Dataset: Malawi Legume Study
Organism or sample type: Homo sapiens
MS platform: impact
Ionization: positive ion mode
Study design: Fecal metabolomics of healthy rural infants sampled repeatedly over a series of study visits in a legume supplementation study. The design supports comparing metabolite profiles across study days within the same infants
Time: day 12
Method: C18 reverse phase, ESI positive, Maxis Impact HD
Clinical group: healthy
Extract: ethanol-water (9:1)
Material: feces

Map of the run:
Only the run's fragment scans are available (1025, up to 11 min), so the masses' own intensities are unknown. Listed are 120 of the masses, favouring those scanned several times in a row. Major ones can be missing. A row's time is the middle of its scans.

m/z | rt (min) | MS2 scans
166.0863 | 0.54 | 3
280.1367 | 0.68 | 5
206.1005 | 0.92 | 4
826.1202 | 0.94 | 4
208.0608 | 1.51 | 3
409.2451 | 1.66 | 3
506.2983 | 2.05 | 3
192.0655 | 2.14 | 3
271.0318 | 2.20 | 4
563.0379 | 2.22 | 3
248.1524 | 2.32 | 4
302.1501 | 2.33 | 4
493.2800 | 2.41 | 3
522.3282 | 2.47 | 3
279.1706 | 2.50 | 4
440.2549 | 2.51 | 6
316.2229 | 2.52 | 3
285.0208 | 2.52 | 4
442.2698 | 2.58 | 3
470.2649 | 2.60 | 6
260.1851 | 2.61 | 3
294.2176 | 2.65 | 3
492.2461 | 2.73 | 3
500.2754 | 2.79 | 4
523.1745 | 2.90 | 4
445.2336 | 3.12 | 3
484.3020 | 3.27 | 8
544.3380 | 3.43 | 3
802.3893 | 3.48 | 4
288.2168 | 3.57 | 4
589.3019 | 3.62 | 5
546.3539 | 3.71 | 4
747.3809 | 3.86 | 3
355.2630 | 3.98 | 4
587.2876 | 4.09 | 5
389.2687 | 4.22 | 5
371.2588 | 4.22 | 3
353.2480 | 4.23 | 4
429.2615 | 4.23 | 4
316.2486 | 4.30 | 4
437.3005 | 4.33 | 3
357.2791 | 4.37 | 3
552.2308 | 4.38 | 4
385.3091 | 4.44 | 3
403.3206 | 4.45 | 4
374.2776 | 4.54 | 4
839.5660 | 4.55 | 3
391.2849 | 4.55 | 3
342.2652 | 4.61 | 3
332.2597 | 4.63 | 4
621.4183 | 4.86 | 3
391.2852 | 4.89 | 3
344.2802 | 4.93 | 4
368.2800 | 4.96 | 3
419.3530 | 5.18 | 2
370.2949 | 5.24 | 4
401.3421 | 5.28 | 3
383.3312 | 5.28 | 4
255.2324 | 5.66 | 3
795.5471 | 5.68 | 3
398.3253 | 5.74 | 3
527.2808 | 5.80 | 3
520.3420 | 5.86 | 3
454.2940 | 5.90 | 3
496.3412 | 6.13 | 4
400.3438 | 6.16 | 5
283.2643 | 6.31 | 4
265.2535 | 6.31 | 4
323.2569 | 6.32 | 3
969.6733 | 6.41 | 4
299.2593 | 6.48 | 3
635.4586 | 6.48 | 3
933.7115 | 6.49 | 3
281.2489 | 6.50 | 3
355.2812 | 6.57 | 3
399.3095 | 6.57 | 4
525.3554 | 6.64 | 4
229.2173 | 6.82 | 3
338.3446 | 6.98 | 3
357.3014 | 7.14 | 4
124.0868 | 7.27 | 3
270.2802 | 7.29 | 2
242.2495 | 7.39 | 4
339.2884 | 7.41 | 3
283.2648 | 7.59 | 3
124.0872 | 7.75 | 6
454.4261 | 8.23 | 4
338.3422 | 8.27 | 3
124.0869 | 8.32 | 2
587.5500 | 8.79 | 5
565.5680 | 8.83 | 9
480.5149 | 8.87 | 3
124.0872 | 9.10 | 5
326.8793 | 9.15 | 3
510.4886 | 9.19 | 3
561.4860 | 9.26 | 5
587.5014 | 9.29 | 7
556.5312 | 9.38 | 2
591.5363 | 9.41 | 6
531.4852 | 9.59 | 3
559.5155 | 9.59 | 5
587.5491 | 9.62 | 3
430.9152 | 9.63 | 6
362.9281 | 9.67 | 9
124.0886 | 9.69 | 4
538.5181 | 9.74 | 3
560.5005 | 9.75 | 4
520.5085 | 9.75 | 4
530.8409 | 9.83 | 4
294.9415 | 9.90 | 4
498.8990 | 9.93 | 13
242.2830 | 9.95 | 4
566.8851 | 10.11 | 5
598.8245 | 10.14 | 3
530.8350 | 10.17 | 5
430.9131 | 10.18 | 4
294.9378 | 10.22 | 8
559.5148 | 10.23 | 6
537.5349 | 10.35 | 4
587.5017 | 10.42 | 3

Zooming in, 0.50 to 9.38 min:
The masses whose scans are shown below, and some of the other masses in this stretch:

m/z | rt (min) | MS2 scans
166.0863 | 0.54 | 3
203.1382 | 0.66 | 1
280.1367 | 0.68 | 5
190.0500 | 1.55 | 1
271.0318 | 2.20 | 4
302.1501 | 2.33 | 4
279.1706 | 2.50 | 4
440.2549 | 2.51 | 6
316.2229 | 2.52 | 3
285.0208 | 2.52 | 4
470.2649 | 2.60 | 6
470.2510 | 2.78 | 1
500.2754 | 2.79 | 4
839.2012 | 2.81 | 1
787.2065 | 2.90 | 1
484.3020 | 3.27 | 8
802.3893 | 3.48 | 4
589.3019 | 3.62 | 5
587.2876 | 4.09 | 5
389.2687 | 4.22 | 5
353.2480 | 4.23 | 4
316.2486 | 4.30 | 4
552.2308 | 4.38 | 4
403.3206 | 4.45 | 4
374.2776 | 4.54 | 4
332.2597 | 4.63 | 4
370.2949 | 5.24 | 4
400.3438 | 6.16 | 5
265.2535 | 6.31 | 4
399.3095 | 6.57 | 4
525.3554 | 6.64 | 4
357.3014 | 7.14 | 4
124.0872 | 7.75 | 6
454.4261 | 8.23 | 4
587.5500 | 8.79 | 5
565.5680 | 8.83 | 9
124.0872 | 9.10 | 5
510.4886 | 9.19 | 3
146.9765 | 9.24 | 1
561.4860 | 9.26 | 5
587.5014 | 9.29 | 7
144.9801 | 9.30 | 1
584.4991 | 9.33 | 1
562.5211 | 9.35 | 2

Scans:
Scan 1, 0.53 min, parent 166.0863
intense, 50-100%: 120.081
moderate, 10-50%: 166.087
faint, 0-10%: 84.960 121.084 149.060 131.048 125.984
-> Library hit: Phenylalanine; C9H11NO2; [M+H]+; NC(Cc1ccccc1)C(=O)O.
Assigned peaks:
  166.087: precursor
  149.060: C9H9O2+
  120.081: C8H10N+

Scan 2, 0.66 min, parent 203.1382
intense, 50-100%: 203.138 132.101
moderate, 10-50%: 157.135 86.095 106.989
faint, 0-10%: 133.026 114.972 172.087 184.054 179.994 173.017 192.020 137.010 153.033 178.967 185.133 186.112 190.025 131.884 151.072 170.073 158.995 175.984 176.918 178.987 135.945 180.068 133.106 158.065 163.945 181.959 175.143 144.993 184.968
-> C9H19N2O3+; most likely C9H18N2O3 as [M+H]+. No structure assigned.
Candidates for C9H18N2O3 [M+H]+, with the chance of each:
  Ala-Leu, CC(C)CC(NC(=O)C(C)N)C(=O)O, p=0.26
  Ala-Ile, CCC(C)C(NC(=O)C(C)N)C(=O)O, p=0.14
  something else, p=0.60
Assigned peaks:
  203.138: precursor
  186.112: C9H16NO3+
  175.143: C8H19N2O2+
  157.135: C8H17N2O+
  132.101: C6H14NO2+

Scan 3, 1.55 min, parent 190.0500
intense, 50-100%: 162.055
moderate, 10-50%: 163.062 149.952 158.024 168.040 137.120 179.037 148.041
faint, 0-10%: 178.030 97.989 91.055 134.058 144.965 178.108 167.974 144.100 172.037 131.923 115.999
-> C10H8NO3+; most likely C10H7NO3 as [M+H]+. No structure assigned.
Assigned peaks:
  162.055: C9H8NO2+
  148.041: C8H6NO2+
  91.055: C7H7+

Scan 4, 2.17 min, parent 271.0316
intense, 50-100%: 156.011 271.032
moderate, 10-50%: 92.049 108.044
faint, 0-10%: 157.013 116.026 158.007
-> Level 2: sulfamethizole | C9H10N4O2S2 | [M+H]+ | Cc1nnc(NS(=O)(=O)c2ccc(N)cc2)s1.
Assigned peaks:
  271.032: precursor
  156.011: C6H6NO2S+ (piece *S(=O)(=O)c1ccc(N)cc1)
  108.044: C6H6NO+
  92.049: C6H6N+ (piece *c1ccc(N)cc1)

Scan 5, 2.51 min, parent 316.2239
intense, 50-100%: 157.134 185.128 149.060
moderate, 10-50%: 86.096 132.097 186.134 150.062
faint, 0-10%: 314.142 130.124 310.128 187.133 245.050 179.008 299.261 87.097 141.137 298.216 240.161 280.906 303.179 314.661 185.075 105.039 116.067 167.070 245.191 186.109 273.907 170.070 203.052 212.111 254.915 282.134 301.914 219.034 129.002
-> C15H30N3O4+; most likely C15H29N3O4 as [M+H]+. No structure assigned.
Candidates for C15H29N3O4 [M+H]+, with the chance of each:
  Ala-Leu-Leu, CC(C)CC(NC(=O)C(CC(C)C)NC(=O)C(C)N)C(=O)O, p=0.07
  Ala-Ile-Leu, CCC(C)C(NC(=O)C(C)N)C(=O)NC(CC(C)C)C(=O)O, p=0.04
  Ala-Ile-Ile, CCC(C)C(NC(=O)C(NC(=O)C(C)N)C(C)CC)C(=O)O, p=0.04
  Ala-Leu-Ile, CCC(C)C(NC(=O)C(CC(C)C)NC(=O)C(C)N)C(=O)O, p=0.04
  something else, p=0.81
Assigned peaks:
  240.161: C13H22NO3+
  185.128: C9H17N2O2+
  167.070: C9H11O3+
  157.134: C8H17N2O+
  149.060: C9H9O2+
  130.124: C7H16NO+
  86.096: C5H12N+

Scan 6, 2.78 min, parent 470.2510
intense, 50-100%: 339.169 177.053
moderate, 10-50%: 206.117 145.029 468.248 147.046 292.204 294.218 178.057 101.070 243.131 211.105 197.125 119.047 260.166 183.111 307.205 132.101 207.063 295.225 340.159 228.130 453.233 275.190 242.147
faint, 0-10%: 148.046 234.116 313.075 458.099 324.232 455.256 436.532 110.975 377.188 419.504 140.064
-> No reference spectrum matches. No formula scored well. Neutral losses: C6H8O6 to 294.218. Low-mass fragments fit 101.070 C4H9N2O+.

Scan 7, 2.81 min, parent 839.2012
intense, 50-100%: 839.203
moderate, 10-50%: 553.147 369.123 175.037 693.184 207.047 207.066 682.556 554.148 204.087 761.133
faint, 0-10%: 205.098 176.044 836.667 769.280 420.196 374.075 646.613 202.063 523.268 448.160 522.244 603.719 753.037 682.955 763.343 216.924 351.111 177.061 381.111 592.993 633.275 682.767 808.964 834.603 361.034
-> Ion formula probably C38H40NaO20+.
Candidates for C38H40O20 [M+Na]+, with the chance of each:
  COc1cc(C=CC(=O)OCC2OC(Oc3c(-c4ccc(O)cc4)oc4cc(OC5OC(CO)C(O)C(O)C5O)cc(O)c4c3=O)C(O)C(O)C2O)cc(OC)c1O, p=0.15
  COc1cc(C=CC(=O)OCC2OC(Oc3cc(O)c4c(=O)c(OC5OC(CO)C(O)C(O)C5O)c(-c5ccc(O)cc5)oc4c3)C(O)C(O)C2O)cc(OC)c1O, p=0.12
  COc1cc(C=CC(=O)OCC2OC(OC3C(Oc4c(-c5ccc(O)cc5)oc5cc(O)cc(O)c5c4=O)OC(CO)C(O)C3O)C(O)C(O)C2O)cc(OC)c1O, p=0.07
  COc1cc(C=CC(=O)OCC2OC(OCC3OC(Oc4cc5c(O)cc(=O)cc-5oc4-c4ccc(O)c(O)c4)C(O)C(O)C3O)C(O)C(O)C2O)cc(OC)c1O, p=0.05
  something else, p=0.61
Assigned peaks:
  839.203: precursor
  369.123: C26H18NaO+
  351.111: C10H23O13+
  207.066: C11H11O4+
  207.047: C5H12NaO7+
  175.037: C8H8NaO3+

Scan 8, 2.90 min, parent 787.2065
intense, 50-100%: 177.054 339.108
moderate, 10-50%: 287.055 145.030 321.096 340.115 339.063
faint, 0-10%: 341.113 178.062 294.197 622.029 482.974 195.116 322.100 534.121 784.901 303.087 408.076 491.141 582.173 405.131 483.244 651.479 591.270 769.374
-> C37H39O19+; most likely C37H38O19 as [M+H]+. No structure assigned.
Candidates for C37H38O19 [M+H]+, with the chance of each:
  COc1cc(C=CC(=O)OCC2OC(OC3C(Oc4c(-c5ccc(O)cc5)oc5cc(O)cc(O)c5c4=O)OC(CO)C(O)C3O)C(O)C(O)C2O)ccc1O, p=0.09
  COc1cc(C=CC(=O)OCC2OC(Oc3c(-c4ccc(O)cc4)oc4cc(OC5OC(CO)C(O)C(O)C5O)cc(O)c4c3=O)C(O)C(O)C2O)ccc1O, p=0.05
  COc1cc(C=CC(=O)OC2C(Oc3cc(O)c4c(=O)c(OC5OC(CO)C(O)C(O)C5O)c(-c5ccc(O)cc5)oc4c3)OC(CO)C(O)C2O)ccc1O, p=0.05
  Allivictoside F, COc1cc(C=CC(=O)OC2C(Oc3c(-c4ccc(O)cc4)oc4cc(OC5OC(CO)C(O)C(O)C5O)cc(O)c4c3=O)OC(CO)C(O)C2O)ccc1O, p=0.04
  something else, p=0.77
Assigned peaks:
  339.108: C16H19O8+
  321.096: C16H17O7+
  287.055: C15H11O6+
  177.054: C10H9O3+

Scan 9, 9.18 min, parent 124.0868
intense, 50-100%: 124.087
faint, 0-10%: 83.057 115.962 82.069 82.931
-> Ion formula probably C6H10N3+.

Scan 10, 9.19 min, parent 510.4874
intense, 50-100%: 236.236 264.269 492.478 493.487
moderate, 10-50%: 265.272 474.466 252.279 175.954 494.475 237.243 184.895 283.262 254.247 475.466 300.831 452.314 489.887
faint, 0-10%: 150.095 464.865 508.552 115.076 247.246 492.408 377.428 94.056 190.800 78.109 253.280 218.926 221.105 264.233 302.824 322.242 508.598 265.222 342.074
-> C32H64NO3+; most likely C32H63NO3 as [M+H]+. No structure assigned. Class: Sphingolipids.
Assigned peaks:
  492.478: C32H62NO2+
  474.466: C32H60NO+
  283.262: C18H35O2+
  264.269: C18H34N+
  264.233: C17H30NO+
  254.247: C16H32NO+
  236.236: C16H30N+
  115.076: C6H11O2+

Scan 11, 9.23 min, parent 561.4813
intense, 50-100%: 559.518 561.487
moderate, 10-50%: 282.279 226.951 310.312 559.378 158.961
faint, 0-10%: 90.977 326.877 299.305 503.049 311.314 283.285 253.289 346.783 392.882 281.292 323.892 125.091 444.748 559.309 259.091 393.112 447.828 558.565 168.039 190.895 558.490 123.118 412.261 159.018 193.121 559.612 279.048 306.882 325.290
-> Ion formula probably C34H66NaO4+. Another ion of the same compound would help confirm this. Much of the strong signal is not assigned to this ion.

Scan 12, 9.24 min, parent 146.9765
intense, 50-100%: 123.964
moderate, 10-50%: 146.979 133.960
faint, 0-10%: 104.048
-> Reads as inorganic or metal-containing ion.

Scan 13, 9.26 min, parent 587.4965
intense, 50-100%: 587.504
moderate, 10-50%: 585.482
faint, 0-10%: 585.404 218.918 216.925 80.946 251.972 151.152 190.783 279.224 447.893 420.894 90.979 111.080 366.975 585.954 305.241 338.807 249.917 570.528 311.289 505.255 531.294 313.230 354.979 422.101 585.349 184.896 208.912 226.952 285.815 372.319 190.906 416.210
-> Ion formula probably C36H68NaO4+. A better scan would help confirm this.

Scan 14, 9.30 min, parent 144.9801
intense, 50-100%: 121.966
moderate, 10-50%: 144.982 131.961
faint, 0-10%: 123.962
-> Reads as inorganic or metal-containing ion.

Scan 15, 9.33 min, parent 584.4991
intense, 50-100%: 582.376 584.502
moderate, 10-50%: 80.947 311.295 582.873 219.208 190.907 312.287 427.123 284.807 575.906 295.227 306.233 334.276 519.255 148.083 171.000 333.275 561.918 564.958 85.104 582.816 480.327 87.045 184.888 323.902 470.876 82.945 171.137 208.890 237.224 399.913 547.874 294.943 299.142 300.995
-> Ion formula probably C36H67NNaO3+. Another ion of the same compound would help confirm this. Much of the strong signal is not assigned to this ion.

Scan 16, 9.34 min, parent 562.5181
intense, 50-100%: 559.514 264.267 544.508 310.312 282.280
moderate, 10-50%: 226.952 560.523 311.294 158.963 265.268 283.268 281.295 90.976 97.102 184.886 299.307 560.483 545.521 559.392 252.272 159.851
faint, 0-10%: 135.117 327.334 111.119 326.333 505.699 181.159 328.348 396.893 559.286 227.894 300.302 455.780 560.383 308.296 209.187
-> Lipid: Cer 18:1;O2/18:2 (C36H67NO3, [M+H]+).
Assigned peaks:
  544.508: C36H66NO2+
  311.294: C20H39O2+
  310.312: C20H40NO+
  308.296: C20H38NO+
  282.280: C18H36NO+
  264.267: C18H34N+
  181.159: C12H21O+
  135.117: C10H15+
  97.102: C7H13+

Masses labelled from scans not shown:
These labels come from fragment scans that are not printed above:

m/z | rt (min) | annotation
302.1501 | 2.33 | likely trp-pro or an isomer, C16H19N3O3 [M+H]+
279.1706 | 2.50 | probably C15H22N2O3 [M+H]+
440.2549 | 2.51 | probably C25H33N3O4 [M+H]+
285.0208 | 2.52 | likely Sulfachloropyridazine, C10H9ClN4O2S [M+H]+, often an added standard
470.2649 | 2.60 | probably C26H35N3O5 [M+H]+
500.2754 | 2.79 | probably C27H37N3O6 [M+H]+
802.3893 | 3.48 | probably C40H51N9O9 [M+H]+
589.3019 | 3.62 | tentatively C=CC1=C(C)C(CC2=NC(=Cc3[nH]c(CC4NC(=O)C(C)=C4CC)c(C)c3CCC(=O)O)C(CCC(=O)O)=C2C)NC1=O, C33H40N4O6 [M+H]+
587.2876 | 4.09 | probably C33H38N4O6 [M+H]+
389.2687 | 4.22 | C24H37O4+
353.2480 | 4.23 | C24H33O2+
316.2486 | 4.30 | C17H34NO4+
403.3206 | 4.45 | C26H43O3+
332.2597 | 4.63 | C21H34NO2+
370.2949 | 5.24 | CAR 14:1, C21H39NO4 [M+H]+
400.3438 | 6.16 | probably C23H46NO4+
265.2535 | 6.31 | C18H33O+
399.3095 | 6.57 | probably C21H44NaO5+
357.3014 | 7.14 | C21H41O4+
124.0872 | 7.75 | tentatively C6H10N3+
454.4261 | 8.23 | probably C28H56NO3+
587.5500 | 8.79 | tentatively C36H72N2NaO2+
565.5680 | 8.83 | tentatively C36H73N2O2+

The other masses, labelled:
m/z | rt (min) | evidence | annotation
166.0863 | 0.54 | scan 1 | putatively Phenylalanine, C9H11NO2 [M+H]+
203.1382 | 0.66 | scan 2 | probably C9H18N2O3 [M+H]+
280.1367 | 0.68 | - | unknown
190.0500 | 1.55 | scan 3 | probably C10H7NO3 [M+H]+
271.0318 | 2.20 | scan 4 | putatively sulfamethizole, C9H10N4O2S2 [M+H]+, often an added standard
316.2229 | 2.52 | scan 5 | probably C15H29N3O4 [M+H]+
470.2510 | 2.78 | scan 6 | unknown
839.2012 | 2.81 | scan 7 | tentatively C38H40NaO20+
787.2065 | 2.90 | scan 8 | probably C37H38O19 [M+H]+
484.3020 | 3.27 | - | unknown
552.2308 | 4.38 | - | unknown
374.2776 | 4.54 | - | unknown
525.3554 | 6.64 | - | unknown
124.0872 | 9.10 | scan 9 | tentatively C6H10N3+
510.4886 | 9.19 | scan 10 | probably C32H63NO3 [M+H]+
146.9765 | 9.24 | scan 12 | probably an inorganic or metal-containing ion
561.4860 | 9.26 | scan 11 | tentatively C34H66NaO4+ (the spectrum may be mixed)
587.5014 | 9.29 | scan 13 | tentatively C36H68NaO4+
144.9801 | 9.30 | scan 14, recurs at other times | probably an inorganic or metal-containing ion (perhaps background, or a peak's tail)
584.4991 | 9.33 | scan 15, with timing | probably [M+Na]+ of the molecule that gives 562.5211 (Cer 18:1;O2/18:2)
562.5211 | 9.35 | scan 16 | Cer 18:1;O2/18:2, C36H67NO3 [M+H]+

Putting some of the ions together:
- At 9.35 min, 2 masses probably come from one molecule, Cer 18:1;O2/18:2 (C36H67NO3): 562.5211 [M+H]+ and 584.4991 [M+Na]+.